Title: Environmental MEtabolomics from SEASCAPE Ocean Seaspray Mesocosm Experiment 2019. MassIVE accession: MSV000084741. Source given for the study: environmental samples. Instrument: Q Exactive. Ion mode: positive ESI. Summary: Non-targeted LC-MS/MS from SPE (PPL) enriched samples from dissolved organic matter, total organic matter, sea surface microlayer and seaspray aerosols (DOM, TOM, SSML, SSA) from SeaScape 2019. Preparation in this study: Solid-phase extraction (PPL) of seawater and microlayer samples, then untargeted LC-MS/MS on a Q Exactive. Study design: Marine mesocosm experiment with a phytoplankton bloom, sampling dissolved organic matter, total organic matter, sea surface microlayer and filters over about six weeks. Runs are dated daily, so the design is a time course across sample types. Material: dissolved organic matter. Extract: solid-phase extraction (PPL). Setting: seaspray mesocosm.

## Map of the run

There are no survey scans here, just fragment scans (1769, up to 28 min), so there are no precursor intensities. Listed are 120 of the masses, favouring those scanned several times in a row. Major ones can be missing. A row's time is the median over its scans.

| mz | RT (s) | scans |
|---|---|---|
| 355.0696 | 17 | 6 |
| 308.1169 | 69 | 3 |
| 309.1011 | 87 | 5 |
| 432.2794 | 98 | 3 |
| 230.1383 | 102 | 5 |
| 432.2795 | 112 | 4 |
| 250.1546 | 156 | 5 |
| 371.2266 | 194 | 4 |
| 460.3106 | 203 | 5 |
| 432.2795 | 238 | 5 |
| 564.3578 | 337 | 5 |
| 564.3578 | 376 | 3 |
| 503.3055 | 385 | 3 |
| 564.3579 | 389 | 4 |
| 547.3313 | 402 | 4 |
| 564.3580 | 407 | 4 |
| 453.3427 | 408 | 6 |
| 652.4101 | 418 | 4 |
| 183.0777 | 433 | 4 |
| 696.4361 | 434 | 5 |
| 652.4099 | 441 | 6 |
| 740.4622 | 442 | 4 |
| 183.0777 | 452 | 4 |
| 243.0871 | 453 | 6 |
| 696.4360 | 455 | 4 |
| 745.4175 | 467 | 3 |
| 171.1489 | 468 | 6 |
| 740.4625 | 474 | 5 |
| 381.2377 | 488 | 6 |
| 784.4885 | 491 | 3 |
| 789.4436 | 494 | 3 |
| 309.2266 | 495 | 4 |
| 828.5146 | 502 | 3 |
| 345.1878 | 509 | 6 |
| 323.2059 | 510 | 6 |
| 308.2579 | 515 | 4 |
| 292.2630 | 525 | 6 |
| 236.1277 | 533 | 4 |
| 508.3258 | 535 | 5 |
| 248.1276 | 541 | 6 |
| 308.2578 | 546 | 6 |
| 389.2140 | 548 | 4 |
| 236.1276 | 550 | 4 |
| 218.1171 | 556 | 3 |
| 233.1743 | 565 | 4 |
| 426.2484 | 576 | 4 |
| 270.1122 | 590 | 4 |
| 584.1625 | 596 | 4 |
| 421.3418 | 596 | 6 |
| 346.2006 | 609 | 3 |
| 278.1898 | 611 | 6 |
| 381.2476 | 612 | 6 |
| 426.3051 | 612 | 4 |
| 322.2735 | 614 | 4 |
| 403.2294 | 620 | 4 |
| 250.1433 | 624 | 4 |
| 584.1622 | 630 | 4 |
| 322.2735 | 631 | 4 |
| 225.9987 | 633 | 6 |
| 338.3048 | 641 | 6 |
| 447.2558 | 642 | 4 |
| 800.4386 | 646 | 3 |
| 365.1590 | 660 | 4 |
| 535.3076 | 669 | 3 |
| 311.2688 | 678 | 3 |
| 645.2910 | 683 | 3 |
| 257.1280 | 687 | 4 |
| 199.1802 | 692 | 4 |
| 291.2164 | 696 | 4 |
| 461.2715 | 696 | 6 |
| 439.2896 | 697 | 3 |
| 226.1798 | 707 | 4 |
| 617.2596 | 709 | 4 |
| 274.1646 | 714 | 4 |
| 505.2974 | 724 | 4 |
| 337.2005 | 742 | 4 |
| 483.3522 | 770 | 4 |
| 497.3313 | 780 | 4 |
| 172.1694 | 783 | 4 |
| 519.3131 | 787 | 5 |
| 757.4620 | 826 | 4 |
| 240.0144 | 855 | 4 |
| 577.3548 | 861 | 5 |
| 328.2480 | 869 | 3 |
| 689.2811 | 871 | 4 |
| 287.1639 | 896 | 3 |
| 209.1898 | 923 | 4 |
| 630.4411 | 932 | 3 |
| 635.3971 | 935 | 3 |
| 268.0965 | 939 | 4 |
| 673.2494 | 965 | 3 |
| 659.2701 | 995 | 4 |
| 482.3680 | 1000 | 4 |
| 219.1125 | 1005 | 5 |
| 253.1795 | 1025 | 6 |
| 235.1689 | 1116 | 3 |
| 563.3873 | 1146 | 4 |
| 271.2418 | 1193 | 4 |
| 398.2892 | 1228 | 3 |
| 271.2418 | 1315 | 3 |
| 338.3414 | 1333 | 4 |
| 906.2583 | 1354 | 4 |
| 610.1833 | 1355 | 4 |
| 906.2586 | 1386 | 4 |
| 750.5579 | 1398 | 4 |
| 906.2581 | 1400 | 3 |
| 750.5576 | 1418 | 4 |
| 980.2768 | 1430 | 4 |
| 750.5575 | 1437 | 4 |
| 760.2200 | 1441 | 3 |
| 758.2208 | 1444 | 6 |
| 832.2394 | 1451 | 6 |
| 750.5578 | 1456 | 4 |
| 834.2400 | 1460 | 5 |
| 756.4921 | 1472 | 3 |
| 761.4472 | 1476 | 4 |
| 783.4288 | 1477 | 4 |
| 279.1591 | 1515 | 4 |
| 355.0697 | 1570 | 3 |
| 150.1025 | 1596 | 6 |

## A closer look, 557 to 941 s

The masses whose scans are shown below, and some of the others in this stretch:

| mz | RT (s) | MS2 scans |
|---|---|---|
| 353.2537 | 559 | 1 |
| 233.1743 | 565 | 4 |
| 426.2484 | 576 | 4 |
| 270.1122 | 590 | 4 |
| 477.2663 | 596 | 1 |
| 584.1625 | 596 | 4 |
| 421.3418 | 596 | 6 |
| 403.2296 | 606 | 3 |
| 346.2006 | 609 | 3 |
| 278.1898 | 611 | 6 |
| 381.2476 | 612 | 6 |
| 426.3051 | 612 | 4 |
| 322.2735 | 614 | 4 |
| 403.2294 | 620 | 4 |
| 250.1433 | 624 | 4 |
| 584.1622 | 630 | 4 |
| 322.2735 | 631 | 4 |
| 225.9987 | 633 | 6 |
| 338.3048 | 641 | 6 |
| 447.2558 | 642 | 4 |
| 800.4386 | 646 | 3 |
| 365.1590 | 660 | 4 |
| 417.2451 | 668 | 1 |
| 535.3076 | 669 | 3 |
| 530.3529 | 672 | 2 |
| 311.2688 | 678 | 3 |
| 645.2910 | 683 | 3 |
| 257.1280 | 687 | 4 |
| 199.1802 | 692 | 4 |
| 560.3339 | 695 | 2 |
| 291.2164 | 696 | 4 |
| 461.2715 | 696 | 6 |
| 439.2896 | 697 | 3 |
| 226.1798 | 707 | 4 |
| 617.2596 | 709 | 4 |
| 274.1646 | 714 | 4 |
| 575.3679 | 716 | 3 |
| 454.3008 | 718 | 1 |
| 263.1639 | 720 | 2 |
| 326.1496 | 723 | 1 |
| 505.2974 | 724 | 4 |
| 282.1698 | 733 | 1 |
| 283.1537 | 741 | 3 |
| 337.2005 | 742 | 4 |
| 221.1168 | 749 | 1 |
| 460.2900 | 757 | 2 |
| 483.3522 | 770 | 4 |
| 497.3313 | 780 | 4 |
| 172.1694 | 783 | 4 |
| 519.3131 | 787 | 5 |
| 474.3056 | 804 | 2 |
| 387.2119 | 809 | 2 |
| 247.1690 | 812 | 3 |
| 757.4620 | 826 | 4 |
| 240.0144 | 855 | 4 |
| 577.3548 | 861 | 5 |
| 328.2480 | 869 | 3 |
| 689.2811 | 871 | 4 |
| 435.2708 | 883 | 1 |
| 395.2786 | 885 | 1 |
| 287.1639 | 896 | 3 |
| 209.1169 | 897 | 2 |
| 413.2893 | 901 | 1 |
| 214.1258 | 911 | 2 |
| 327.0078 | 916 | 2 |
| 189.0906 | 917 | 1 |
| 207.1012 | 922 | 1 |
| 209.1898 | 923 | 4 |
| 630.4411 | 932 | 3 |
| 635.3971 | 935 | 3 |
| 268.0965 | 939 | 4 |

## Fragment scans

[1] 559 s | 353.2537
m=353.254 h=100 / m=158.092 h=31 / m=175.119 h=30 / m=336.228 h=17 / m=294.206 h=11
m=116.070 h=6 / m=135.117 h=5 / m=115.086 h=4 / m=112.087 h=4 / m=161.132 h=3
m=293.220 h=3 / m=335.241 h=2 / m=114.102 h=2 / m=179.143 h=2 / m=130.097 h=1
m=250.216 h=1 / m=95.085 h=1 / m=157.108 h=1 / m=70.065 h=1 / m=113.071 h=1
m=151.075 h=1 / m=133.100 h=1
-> Level 3: related to FA 14:1 amide of arginine, with -C2H6 (-30.0470 Da). That gives C18H32N4O3 ([M+H]+). The scaffold is a hypothesis.
Peak assignments: m/z 70.065 C4H8N+; m/z 95.085 C7H11+; m/z 112.087 C5H10N3+; m/z 113.071 C5H9N2O+; m/z 114.102 C5H12N3+; m/z 115.086 C5H11N2O+; m/z 116.070 C5H10NO2+; m/z 130.097 C5H12N3O+; m/z 133.100 C10H13+; m/z 135.117 C10H15+; m/z 157.108 C6H13N4O+ (C12H20O2 lost); m/z 158.092 C6H12N3O2+ (C12H21NO lost); m/z 161.132 C12H17+ (C6H16N4O3 lost); m/z 175.119 C6H15N4O2+ (C12H18O lost); m/z 179.143 C12H19O+ (C6H14N4O2 lost); m/z 250.216 C16H28NO+ (C2H5N3O2 lost); m/z 294.206 C17H28NO3+ (CH5N3 lost); m/z 336.228 C18H30N3O3+ (NH3 lost); m/z 353.254 C18H33N4O3+ (precursor)

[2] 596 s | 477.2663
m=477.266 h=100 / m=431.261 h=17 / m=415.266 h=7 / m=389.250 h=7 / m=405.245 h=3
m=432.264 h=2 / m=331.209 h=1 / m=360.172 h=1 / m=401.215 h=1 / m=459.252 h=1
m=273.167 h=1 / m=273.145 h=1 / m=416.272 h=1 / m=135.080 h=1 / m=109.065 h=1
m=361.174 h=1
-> Losses from the precursor: CH2O2 to 431.261.

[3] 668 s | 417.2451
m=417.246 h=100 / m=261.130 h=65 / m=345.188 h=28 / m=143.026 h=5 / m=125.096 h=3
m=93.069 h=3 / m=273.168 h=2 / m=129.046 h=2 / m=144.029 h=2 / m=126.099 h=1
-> Likely formula C19H38O8 ([M+Na]+, ion C19H38NaO8+). Confidence 0.91.
Peak assignments: m/z 93.069 C7H9+; m/z 125.096 C8H13O+; m/z 261.130 C10H22NaO6+ (C9H16O2 lost); m/z 345.188 C15H30NaO7+ (C4H8O lost); m/z 417.246 C19H38NaO8+ (precursor)

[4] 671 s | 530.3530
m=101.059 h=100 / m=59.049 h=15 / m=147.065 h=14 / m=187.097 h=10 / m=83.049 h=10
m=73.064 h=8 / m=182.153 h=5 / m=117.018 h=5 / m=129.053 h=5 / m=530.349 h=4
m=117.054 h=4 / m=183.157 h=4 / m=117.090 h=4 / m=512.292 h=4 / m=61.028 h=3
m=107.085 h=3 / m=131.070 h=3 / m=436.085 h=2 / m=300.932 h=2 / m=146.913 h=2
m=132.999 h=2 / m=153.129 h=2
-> Likely formula C24H48O11 ([M+NH4]+, ion C24H52NO11+). Confidence 0.89.
Peak assignments: m/z 59.049 C3H7O+; m/z 73.064 C4H9O+; m/z 83.049 C5H7O+; m/z 101.059 C5H9O2+; m/z 117.018 C4H5O4+; m/z 129.053 C6H9O3+; m/z 147.065 C6H11O4+; m/z 182.153 C11H20NO+; m/z 530.349 C24H52NO11+ (precursor)

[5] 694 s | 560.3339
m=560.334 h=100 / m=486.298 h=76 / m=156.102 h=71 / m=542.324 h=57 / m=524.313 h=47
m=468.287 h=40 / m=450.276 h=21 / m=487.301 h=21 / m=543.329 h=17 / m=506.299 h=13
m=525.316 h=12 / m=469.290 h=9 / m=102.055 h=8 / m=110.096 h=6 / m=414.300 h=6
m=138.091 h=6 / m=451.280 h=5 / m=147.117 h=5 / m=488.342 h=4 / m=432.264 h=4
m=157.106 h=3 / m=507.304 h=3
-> C28H51NO8P+ fits the precursor's mass; [M+H]+ of C28H50NO8P. Structure not assigned.
Peak assignments: m/z 102.055 C4H8NO2+; m/z 110.096 C7H12N+; m/z 138.091 C8H12NO+; m/z 147.117 C11H15+; m/z 156.102 C8H14NO2+; m/z 414.300 C26H40NO3+; m/z 432.264 C25H39NO3P+; m/z 450.276 C25H41NO4P+; m/z 468.287 C25H43NO5P+ (C3H8O3 lost); m/z 486.298 C25H45NO6P+ (C3H6O2 lost); m/z 524.313 C28H47NO6P+ (2 H2O lost); m/z 542.324 C28H49NO7P+ (H2O lost); m/z 560.334 C28H51NO8P+ (precursor)

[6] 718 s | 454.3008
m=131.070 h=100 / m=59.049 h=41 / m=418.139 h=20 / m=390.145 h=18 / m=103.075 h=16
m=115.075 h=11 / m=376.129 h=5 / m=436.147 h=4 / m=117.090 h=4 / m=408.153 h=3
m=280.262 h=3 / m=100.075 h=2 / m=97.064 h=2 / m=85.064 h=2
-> Tentative composition C21H44NO9+. Confidence 0.64.
Peak assignments: m/z 59.049 C3H7O+; m/z 103.075 C5H11O2+; m/z 115.075 C6H11O2+; m/z 131.070 C6H11O3+

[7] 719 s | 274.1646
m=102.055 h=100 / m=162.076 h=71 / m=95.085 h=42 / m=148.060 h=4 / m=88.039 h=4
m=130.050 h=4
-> Likely formula C13H23NO5 ([M+H]+, ion C13H24NO5+). Confidence 0.97. Likely class: Carboxylic acids and derivatives.
Peak assignments: m/z 88.039 C3H6NO2+ (C10H18O3 lost); m/z 95.085 C7H11+ (C6H13NO5 lost); m/z 102.055 C4H8NO2+ (C9H16O3 lost); m/z 130.050 C5H8NO3+ (C8H16O2 lost); m/z 148.060 C5H10NO4+ (C8H14O lost); m/z 162.076 C6H12NO4+ (C7H12O lost)

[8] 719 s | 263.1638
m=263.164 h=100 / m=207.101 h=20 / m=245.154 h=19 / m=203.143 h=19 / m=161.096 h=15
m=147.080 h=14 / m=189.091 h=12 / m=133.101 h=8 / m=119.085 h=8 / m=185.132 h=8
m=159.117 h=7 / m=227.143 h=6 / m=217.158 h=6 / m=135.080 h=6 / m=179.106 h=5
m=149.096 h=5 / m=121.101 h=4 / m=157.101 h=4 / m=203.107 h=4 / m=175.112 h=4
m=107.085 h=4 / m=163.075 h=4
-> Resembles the [M+H-H2O]+ spectrum of artemisinin (CC1CCC2C(C)C(=O)OC3OC4(C)CCC1C32OO4, m/z 265.1434); the precursor differs by +CH2 -O. That gives C16H23O3+. The scaffold is a hypothesis.
Peak assignments: m/z 107.085 C8H11+ (C8H12O3 lost); m/z 119.085 C9H11+ (C7H12O3 lost); m/z 121.101 C9H13+ (C7H10O3 lost); m/z 133.101 C10H13+ (C6H10O3 lost); m/z 135.080 C9H11O+ (C7H12O2 lost); m/z 147.080 C10H11O+ (C6H12O2 lost); m/z 149.096 C10H13O+ (C6H10O2 lost); m/z 157.101 C12H13+ (C4H10O3 lost); m/z 159.117 C12H15+ (C4H8O3 lost); m/z 161.096 C11H13O+ (C5H10O2 lost); m/z 175.112 C12H15O+ (C4H8O2 lost); m/z 179.106 C11H15O2+ (C5H8O lost); m/z 185.132 C14H17+ (C2H6O3 lost); m/z 189.091 C12H13O2+ (C4H10O lost); m/z 203.143 C14H19O+ (C2H4O2 lost); m/z 207.101 C12H15O3+ (C4H8 lost); m/z 217.158 C15H21O+ (CH2O2 lost); m/z 227.143 C16H19O+ (2 H2O lost); m/z 245.154 C16H21O2+ (H2O lost); m/z 263.164 C16H23O3+ (precursor)

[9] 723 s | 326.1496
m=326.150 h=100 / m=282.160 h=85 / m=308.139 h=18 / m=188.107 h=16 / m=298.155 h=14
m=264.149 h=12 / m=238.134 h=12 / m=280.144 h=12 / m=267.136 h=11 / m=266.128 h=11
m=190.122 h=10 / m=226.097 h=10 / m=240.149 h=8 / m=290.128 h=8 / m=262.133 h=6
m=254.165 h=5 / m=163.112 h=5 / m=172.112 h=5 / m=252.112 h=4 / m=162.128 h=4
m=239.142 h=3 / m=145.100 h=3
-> Likely formula C18H19N3O3 ([M+H]+, ion C18H20N3O3+). Confidence 0.95.
Peak assignments: m/z 162.128 C11H16N+ (C7H4N2O3 lost); m/z 163.112 C11H15O+ (C7H5N3O2 lost); m/z 172.112 C12H14N+ (C6H6N2O3 lost); m/z 188.107 C12H14NO+ (C6H6N2O2 lost); m/z 190.122 C12H16NO+ (C6H4N2O2 lost); m/z 226.097 C13H12N3O+ (C5H8O2 lost); m/z 238.134 C15H16N3+ (C3H4O3 lost); m/z 240.149 C15H18N3+ (C3H2O3 lost); m/z 252.112 C15H14N3O+ (C3H6O2 lost); m/z 254.165 C16H20N3+ (C2O3 lost); m/z 262.133 C17H16N3+ (CH2O2 + H2O lost); m/z 264.149 C17H18N3+ (CH2O3 lost); m/z 266.128 C16H16N3O+ (C2H4O2 lost); m/z 267.136 C16H17N3O+•; m/z 280.144 C17H18N3O+ (CH2O2 lost); m/z 282.160 C17H20N3O+ (CO2 lost); m/z 290.128 C18H16N3O+ (2 H2O lost); m/z 298.155 C17H20N3O2+ (CO lost); m/z 308.139 C18H18N3O2+ (H2O lost); m/z 326.150 C18H20N3O3+ (precursor)

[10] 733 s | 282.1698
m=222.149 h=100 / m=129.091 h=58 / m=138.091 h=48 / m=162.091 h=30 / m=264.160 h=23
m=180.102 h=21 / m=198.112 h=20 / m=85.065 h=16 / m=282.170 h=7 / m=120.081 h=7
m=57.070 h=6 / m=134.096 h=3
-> Likely formula C15H23NO4 ([M+H]+, ion C15H24NO4+). Confidence 0.99.
Peak assignments: m/z 57.070 C4H9+; m/z 85.065 C5H9O+ (C10H15NO3 lost); m/z 120.081 C8H10N+ (C7H14O4 lost); m/z 129.091 C7H13O2+ (C8H11NO2 lost); m/z 138.091 C8H12NO+ (C7H12O3 lost); m/z 162.091 C10H12NO+ (C5H12O3 lost); m/z 180.102 C10H14NO2+ (C5H10O2 lost); m/z 198.112 C10H16NO3+ (C5H8O lost); m/z 222.149 C13H20NO2+ (C2H4O2 lost); m/z 264.160 C15H22NO3+ (H2O lost); m/z 282.170 C15H24NO4+ (precursor)

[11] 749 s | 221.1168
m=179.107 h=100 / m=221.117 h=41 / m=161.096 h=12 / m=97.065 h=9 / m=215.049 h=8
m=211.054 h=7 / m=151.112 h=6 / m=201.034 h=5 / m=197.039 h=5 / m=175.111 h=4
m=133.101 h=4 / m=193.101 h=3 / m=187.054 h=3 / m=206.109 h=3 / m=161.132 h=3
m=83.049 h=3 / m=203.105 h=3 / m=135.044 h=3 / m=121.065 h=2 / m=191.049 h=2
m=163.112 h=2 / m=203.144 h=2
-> Likely formula C13H16O3 ([M+H]+, ion C13H17O3+). Confidence 0.76.
Chance of each structure for C13H16O3 [M+H]+: CC(=O)C=CC12OC1(C)C=CC(=O)C2(C)C: 0.20; not listed: 0.80
Peak assignments: m/z 97.065 C6H9O+ (C7H8O2 lost); m/z 151.112 C10H15O+ (C3H2O2 lost); m/z 161.096 C11H13O+ (C2H4O2 lost); m/z 179.107 C11H15O2+ (C2H2O lost); m/z 221.117 C13H17O3+ (precursor)

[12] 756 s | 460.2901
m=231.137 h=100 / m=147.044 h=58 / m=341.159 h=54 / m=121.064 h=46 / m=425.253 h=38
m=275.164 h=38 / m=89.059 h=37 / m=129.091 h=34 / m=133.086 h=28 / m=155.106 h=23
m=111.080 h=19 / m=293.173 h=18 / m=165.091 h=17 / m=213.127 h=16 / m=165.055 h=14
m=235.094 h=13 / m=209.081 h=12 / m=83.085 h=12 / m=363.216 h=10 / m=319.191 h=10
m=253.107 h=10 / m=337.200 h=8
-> Likely formula C23H38O8 ([M+NH4]+, ion C23H42NO8+). Confidence 0.96. Likely class: Organooxygen compounds.
Peak assignments: m/z 83.085 C6H11+; m/z 89.059 C4H9O2+; m/z 111.080 C7H11O+; m/z 121.064 C8H9O+; m/z 129.091 C7H13O2+; m/z 133.086 C6H13O3+; m/z 147.044 C9H7O2+; m/z 155.106 C9H15O2+; m/z 165.055 C9H9O3+; m/z 165.091 C10H13O2+; m/z 209.081 C11H13O4+; m/z 213.127 C15H17O+; m/z 231.137 C15H19O2+; m/z 253.107 C13H17O5+; m/z 363.216 C21H31O5+; m/z 425.253 C23H37O7+ (H2O + NH3 lost)

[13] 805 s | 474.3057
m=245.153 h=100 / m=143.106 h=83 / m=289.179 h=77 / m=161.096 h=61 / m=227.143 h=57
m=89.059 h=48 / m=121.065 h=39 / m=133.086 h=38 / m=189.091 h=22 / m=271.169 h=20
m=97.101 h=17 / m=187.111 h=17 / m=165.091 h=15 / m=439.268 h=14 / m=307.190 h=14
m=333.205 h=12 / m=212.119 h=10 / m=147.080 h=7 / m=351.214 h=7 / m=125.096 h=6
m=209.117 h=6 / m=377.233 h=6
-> Likely formula C24H40O8 ([M+NH4]+, ion C24H44NO8+). Confidence 0.94.
Peak assignments: m/z 89.059 C4H9O2+; m/z 97.101 C7H13+; m/z 121.065 C8H9O+; m/z 125.096 C8H13O+; m/z 133.086 C6H13O3+; m/z 143.106 C8H15O2+; m/z 147.080 C10H11O+; m/z 161.096 C11H13O+; m/z 165.091 C10H13O2+; m/z 187.111 C13H15O+; m/z 189.091 C12H13O2+; m/z 209.117 C12H17O3+; m/z 227.143 C16H19O+; m/z 245.153 C16H21O2+; m/z 439.268 C24H39O7+ (H2O + NH3 lost)

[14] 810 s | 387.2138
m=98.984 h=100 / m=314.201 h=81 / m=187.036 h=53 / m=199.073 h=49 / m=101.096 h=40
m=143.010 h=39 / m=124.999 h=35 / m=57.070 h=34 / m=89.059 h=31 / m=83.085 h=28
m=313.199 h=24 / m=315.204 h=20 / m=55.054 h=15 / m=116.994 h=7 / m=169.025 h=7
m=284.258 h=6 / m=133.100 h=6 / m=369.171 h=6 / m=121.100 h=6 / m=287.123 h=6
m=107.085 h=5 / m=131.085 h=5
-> Likely formula C16H35O8P ([M+H]+, ion C16H36O8P+). Confidence 0.97. Likely class: Organic phosphoric acids and derivatives.
Chance of each structure for C16H35O8P [M+H]+: bis[2-(2-butoxyethoxy)ethyl] hydrogen phosphate, CCCCOCCOCCOP(=O)(O)OCCOCCOCCCC: 0.14; CCCCOCCOP(=O)(OCCOCCO)OCCOCCCC (in silico): 0.07; not listed: 0.79
Peak assignments: m/z 55.054 C4H7+; m/z 57.070 C4H9+; m/z 83.085 C6H11+; m/z 89.059 C4H9O2+; m/z 98.984 H4O4P+; m/z 101.096 C6H13O+; m/z 107.085 C8H11+; m/z 121.100 C9H13+; m/z 124.999 C2H6O4P+; m/z 131.085 C10H11+; m/z 133.100 C10H13+; m/z 143.010 C2H8O5P+; m/z 187.036 C4H12O6P+; m/z 199.073 C6H16O5P+ (C10H20O3 lost)

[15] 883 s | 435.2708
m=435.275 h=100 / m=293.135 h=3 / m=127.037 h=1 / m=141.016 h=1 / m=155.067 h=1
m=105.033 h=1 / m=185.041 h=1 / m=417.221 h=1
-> Candidate ion formulas, none certain: C23H40NaO6+, score 0.22.

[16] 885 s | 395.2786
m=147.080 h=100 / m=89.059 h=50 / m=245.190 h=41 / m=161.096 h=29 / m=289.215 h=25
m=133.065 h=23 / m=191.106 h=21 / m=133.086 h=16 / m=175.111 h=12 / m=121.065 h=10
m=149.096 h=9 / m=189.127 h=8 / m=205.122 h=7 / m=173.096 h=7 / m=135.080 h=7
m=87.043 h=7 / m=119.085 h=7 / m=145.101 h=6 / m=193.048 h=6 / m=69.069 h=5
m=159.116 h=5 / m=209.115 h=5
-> Ion formula C23H39O5+; adduct and structure open. Confidence 0.97.
Peak assignments: m/z 69.069 C5H9+; m/z 87.043 C4H7O2+; m/z 119.085 C9H11+; m/z 121.065 C8H9O+; m/z 133.065 C9H9O+; m/z 135.080 C9H11O+; m/z 145.101 C11H13+; m/z 147.080 C10H11O+; m/z 149.096 C10H13O+; m/z 159.116 C12H15+; m/z 161.096 C11H13O+; m/z 173.096 C12H13O+; m/z 175.111 C12H15O+; m/z 189.127 C13H17O+; m/z 191.106 C12H15O2+; m/z 205.122 C13H17O2+ (C10H22O3 lost); m/z 245.190 C17H25O+ (C6H14O4 lost); m/z 289.215 C19H29O2+ (C4H10O3 lost)

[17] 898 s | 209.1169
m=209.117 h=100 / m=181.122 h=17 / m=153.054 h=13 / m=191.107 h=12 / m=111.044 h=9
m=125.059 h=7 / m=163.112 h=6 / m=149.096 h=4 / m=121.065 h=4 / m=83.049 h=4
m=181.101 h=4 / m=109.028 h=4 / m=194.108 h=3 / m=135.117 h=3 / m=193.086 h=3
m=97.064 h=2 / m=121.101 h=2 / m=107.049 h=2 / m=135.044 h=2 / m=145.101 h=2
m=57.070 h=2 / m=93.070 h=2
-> Ion formula C12H17O3+; adduct and structure open. Confidence 1.00.
Peak assignments: m/z 57.070 C4H9+ (C8H8O3 lost); m/z 83.049 C5H7O+ (C7H10O2 lost); m/z 93.070 C7H9+ (C5H8O3 lost); m/z 97.064 C6H9O+ (C6H8O2 lost); m/z 107.049 C7H7O+ (C5H10O2 lost); m/z 109.028 C6H5O2+ (C6H12O lost); m/z 111.044 C6H7O2+ (C6H10O lost); m/z 121.065 C8H9O+ (C4H8O2 lost); m/z 121.101 C9H13+ (C3H4O3 lost); m/z 125.059 C7H9O2+ (C5H8O lost); m/z 135.044 C8H7O2+ (C4H10O lost); m/z 135.117 C10H15+ (C2H2O3 lost); m/z 145.101 C11H13+ (CH2O2 + H2O lost); m/z 149.096 C10H13O+ (C2H4O2 lost); m/z 153.054 C8H9O3+ (C4H8 lost); m/z 163.112 C11H15O+ (CH2O2 lost); m/z 181.122 C11H17O2+ (CO lost); m/z 191.107 C12H15O2+ (H2O lost); m/z 193.086 C11H13O3+ (CH4 lost); m/z 209.117 C12H17O3+ (precursor)

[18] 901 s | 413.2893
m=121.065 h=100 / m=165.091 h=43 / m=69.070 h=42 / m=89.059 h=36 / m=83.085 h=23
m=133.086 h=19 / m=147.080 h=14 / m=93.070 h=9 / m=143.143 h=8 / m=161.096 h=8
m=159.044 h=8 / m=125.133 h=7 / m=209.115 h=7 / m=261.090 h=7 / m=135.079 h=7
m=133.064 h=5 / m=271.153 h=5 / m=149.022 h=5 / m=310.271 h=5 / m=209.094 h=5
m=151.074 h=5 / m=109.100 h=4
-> Likely formula C23H40O6 ([M+H]+, ion C23H41O6+). Confidence 0.98.
Peak assignments: m/z 69.070 C5H9+; m/z 83.085 C6H11+; m/z 93.070 C7H9+; m/z 121.065 C8H9O+; m/z 125.133 C9H17+; m/z 133.064 C9H9O+; m/z 135.079 C9H11O+; m/z 143.143 C9H19O+; m/z 147.080 C10H11O+; m/z 149.022 C8H5O3+; m/z 151.074 C9H11O2+; m/z 159.044 C10H7O2+; m/z 161.096 C11H13O+; m/z 165.091 C10H13O2+; m/z 271.153 C14H23O5+ (C9H18O lost)

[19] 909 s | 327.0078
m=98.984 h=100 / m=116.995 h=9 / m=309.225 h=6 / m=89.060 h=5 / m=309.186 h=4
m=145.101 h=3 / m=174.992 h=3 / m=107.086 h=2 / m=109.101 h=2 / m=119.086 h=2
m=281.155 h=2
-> Ion formula C9H19Cl3O4P+; adduct and structure open. Confidence 0.98. Likely class: Organic phosphoric acids and derivatives.
Chance of each structure for C9H18Cl3O4P [M+H]+: Tris(1-chloro-2-propyl)phosphate, CC(CCl)OP(=O)(OC(C)CCl)OC(C)CCl: 0.28; bis(1-chloropropan-2-yl) 2-chloropropyl phosphate, CC(Cl)COP(=O)(OC(C)CCl)OC(C)CCl: 0.05; Tris(2-chloropropyl) phosphate, CC(Cl)COP(=O)(OCC(C)Cl)OCC(C)Cl: 0.04; not listed: 0.63

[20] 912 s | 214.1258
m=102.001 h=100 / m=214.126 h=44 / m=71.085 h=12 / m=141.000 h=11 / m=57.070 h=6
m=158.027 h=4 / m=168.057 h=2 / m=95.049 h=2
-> Best structure, with high confidence: Octhilinone, CCCCCCCCn1sccc1=O (C11H19NOS, [M+H]+). Confidence 0.91. Likely class: Heteroaromatic compounds.
Chance of each structure for C11H19NOS [M+H]+: Octhilinone, CCCCCCCCn1sccc1=O: 0.91; not listed: 0.09
Peak assignments: m/z 57.070 C4H9+ from *CCCC; m/z 71.085 C5H11+ from *CCCCC; m/z 102.001 C3H4NOS+ (C8H16 lost); m/z 214.126 C11H20NOS+ (precursor)

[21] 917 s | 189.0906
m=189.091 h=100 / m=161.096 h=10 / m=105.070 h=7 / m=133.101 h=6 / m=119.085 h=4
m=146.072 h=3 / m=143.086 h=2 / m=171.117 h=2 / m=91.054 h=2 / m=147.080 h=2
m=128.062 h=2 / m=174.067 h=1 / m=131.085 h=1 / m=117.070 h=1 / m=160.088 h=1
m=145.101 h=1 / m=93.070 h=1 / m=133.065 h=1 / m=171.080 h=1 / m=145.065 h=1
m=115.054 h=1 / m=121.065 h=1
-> Ion formula C12H13O2+; adduct and structure open. Confidence 0.99.
Peak assignments: m/z 91.054 C7H7+ (C5H6O2 lost); m/z 93.070 C7H9+ (C5H4O2 lost); m/z 105.070 C8H9+ (C4H4O2 lost); m/z 115.054 C9H7+ (C3H6O2 lost); m/z 117.070 C9H9+ (C3H4O2 lost); m/z 119.085 C9H11+ (C3H2O2 lost); m/z 121.065 C8H9O+ (C4H4O lost); m/z 128.062 C10H8+•; m/z 131.085 C10H11+ (C2H2O2 lost); m/z 133.065 C9H9O+ (C3H4O lost); m/z 133.101 C10H13+ (C2O2 lost); m/z 143.086 C11H11+ (CH2O2 lost); m/z 145.065 C10H9O+ (C2H4O lost); m/z 145.101 C11H13+ (CO2 lost); m/z 146.072 C10H10O+•; m/z 147.080 C10H11O+ (C2H2O lost); m/z 160.088 C11H12O+•; m/z 161.096 C11H13O+ (CO lost); m/z 171.080 C12H11O+ (H2O lost); m/z 174.067 C11H10O2+•; m/z 189.091 C12H13O2+ (precursor)

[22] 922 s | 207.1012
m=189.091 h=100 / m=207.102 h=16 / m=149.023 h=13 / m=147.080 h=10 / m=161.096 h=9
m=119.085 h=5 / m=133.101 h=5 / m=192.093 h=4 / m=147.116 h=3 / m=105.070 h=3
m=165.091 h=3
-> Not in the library, but it fragments like 1-acetyl-2,4-dimethoxybenzene (COc1ccc(C(C)=O)c(OC)c1) offset by +26.0157 = +C2H2. Likely C12H14O3, observed as [M+H]+. Suggests C2H2 more (two carbons and a double bond). The formula is firmer than the structure.
Peak assignments: m/z 105.070 C8H9+ (C4H6O3 lost); m/z 147.080 C10H11O+ (C2H4O2 lost); m/z 161.096 C11H13O+ (CH2O2 lost); m/z 165.091 C10H13O2+ (C2H2O lost); m/z 189.091 C12H13O2+ (H2O lost); m/z 207.102 C12H15O3+ (precursor)

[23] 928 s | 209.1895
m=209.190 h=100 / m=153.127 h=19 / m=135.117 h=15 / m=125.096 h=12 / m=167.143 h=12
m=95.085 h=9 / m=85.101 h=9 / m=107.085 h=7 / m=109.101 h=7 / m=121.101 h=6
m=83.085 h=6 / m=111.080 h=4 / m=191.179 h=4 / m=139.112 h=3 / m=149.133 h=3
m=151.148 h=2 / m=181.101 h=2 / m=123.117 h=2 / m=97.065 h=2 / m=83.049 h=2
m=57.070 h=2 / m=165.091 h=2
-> Ion formula C14H25O+; adduct and structure open. Confidence 1.00.
Peak assignments: m/z 57.070 C4H9+ (C10H16O lost); m/z 83.049 C5H7O+ (C9H18 lost); m/z 83.085 C6H11+ (C8H14O lost); m/z 85.101 C6H13+ (C8H12O lost); m/z 95.085 C7H11+ (C7H14O lost); m/z 97.065 C6H9O+ (C8H16 lost); m/z 107.085 C8H11+ (C6H14O lost); m/z 109.101 C8H13+ (C6H12O lost); m/z 111.080 C7H11O+ (C7H14 lost); m/z 121.101 C9H13+ (C5H12O lost); m/z 123.117 C9H15+ (C5H10O lost); m/z 125.096 C8H13O+ (C6H12 lost); m/z 135.117 C10H15+ (C4H10O lost); m/z 139.112 C9H15O+ (C5H10 lost); m/z 149.133 C11H17+ (C3H8O lost); m/z 151.148 C11H19+ (C3H6O lost); m/z 153.127 C10H17O+ (C4H8 lost); m/z 167.143 C11H19O+ (C3H6 lost); m/z 191.179 C14H23+ (H2O lost); m/z 209.190 C14H25O+ (precursor)

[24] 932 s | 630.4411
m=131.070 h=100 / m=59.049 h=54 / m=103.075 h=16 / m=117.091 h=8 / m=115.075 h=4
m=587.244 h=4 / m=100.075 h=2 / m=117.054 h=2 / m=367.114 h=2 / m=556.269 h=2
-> Likely formula C30H60O12 ([M+NH4]+, ion C30H64NO12+). Confidence 0.95.
Chance of each structure for C30H60O12 [M+NH4]+: CC(O)COC(C)COC(C)COC(C)COC(C)COC(C)COC(C)COC(C)COC(C)COC(C)C(=O)O (in silico): 0.11; CC(O)COC(C)COC(C)COC(C)COC(C)COC(C)COC(C)COC(C)COC(C)COCCC(=O)O: 0.04; not listed: 0.85
Peak assignments: m/z 59.049 C3H7O+; m/z 103.075 C5H11O2+; m/z 117.091 C6H13O2+; m/z 131.070 C6H11O3+

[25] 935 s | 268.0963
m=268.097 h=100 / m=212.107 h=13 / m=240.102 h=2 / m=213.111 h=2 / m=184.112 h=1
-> Ion formula C16H14NO3+; adduct and structure open. Confidence 0.99. Likely class: Coumarins and derivatives.
Peak assignments: m/z 184.112 C13H14N+ (C3O3 lost); m/z 212.107 C14H14NO+ (C2O2 lost); m/z 240.102 C15H14NO2+ (CO lost); m/z 268.097 C16H14NO3+ (precursor)

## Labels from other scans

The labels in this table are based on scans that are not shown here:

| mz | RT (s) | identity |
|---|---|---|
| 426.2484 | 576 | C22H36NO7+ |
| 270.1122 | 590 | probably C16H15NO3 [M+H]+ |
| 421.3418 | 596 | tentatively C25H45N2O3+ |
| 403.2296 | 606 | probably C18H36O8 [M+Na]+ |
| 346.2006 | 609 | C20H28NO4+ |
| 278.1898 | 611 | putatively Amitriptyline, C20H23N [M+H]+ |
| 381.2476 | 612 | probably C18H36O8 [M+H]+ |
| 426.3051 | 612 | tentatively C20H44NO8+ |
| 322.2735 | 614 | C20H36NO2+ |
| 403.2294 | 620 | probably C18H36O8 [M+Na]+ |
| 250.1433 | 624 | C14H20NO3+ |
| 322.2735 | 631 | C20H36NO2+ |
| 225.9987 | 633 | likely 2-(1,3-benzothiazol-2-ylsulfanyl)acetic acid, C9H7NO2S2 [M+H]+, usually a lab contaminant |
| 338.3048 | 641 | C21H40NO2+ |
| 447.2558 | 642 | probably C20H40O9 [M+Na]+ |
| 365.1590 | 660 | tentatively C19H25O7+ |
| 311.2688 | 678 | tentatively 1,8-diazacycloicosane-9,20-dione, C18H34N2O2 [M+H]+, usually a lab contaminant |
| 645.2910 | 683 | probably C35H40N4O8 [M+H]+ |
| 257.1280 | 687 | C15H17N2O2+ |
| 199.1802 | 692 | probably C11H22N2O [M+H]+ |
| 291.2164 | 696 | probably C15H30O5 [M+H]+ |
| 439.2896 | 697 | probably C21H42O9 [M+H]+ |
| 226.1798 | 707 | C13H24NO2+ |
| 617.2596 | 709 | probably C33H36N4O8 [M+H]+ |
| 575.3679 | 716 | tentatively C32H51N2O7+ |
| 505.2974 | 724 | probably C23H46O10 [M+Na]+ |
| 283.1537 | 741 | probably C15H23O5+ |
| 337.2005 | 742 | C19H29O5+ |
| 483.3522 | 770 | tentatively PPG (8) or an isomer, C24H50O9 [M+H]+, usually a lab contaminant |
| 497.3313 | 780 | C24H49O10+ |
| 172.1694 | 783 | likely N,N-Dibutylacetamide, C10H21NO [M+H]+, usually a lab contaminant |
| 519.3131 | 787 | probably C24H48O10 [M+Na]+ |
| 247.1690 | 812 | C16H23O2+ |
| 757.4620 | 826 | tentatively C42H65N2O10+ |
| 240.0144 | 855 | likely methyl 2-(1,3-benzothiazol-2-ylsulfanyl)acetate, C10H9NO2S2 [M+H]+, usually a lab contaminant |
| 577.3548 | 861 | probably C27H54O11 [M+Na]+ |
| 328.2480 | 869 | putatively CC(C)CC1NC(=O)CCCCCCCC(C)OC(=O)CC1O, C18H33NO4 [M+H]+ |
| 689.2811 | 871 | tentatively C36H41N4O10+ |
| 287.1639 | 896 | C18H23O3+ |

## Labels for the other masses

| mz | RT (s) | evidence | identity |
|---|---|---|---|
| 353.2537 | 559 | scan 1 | probably C18H32N4O3 [M+H]+ |
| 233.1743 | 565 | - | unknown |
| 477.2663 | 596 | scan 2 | unknown |
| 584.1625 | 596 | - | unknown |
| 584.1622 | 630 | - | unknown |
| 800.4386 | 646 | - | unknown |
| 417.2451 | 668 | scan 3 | probably C19H38O8 [M+Na]+ |
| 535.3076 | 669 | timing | probably [M+Na]+ of the molecule that gives 530.3529 (C24H48O11) |
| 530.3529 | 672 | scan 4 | probably C24H48O11 [M+NH4]+ |
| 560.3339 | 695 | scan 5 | probably C28H50NO8P [M+H]+ |
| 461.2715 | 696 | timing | probably [M+Na]+ of the molecule that gives 439.2896 (C21H42O9) |
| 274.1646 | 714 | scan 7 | probably C13H23NO5 [M+H]+ |
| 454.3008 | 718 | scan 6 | tentatively C21H44NO9+ |
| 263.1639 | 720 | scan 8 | C16H23O3+ |
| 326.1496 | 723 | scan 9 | probably C18H19N3O3 [M+H]+ |
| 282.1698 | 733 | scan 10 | probably C15H23NO4 [M+H]+ |
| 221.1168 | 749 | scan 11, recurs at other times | probably C13H16O3 [M+H]+ (perhaps background, or a peak's tail) |
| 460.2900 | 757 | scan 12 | probably C23H38O8 [M+NH4]+ |
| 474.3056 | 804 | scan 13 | probably C24H40O8 [M+NH4]+ |
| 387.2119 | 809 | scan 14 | probably C16H35O8P [M+H]+ |
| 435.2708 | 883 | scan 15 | unknown |
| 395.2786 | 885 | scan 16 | C23H39O5+ |
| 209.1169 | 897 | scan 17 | C12H17O3+ |
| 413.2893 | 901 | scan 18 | probably C23H40O6 [M+H]+ |
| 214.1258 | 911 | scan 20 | Octhilinone, C11H19NOS [M+H]+, usually a lab contaminant |
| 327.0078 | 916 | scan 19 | C9H19Cl3O4P+ |
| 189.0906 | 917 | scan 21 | C12H13O2+ |
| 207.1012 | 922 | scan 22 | probably C12H14O3 [M+H]+ |
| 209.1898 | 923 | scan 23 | C14H25O+ |
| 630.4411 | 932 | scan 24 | probably C30H60O12 [M+NH4]+ |
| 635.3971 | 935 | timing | probably [M+Na]+ of the molecule that gives 630.4411 (C30H60O12) |
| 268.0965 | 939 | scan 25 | C16H14NO3+ |

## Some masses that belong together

- At 672 s, 2 masses probably come from one molecule, C24H48O11: 530.3529 [M+NH4]+ and 535.3076 [M+Na]+.
- At 697 s, 2 masses probably come from one molecule, C21H42O9: 439.2896 [M+H]+ and 461.2715 [M+Na]+.
- At 932 s, 2 masses probably come from one molecule, C30H60O12: 630.4411 [M+NH4]+ and 635.3971 [M+Na]+.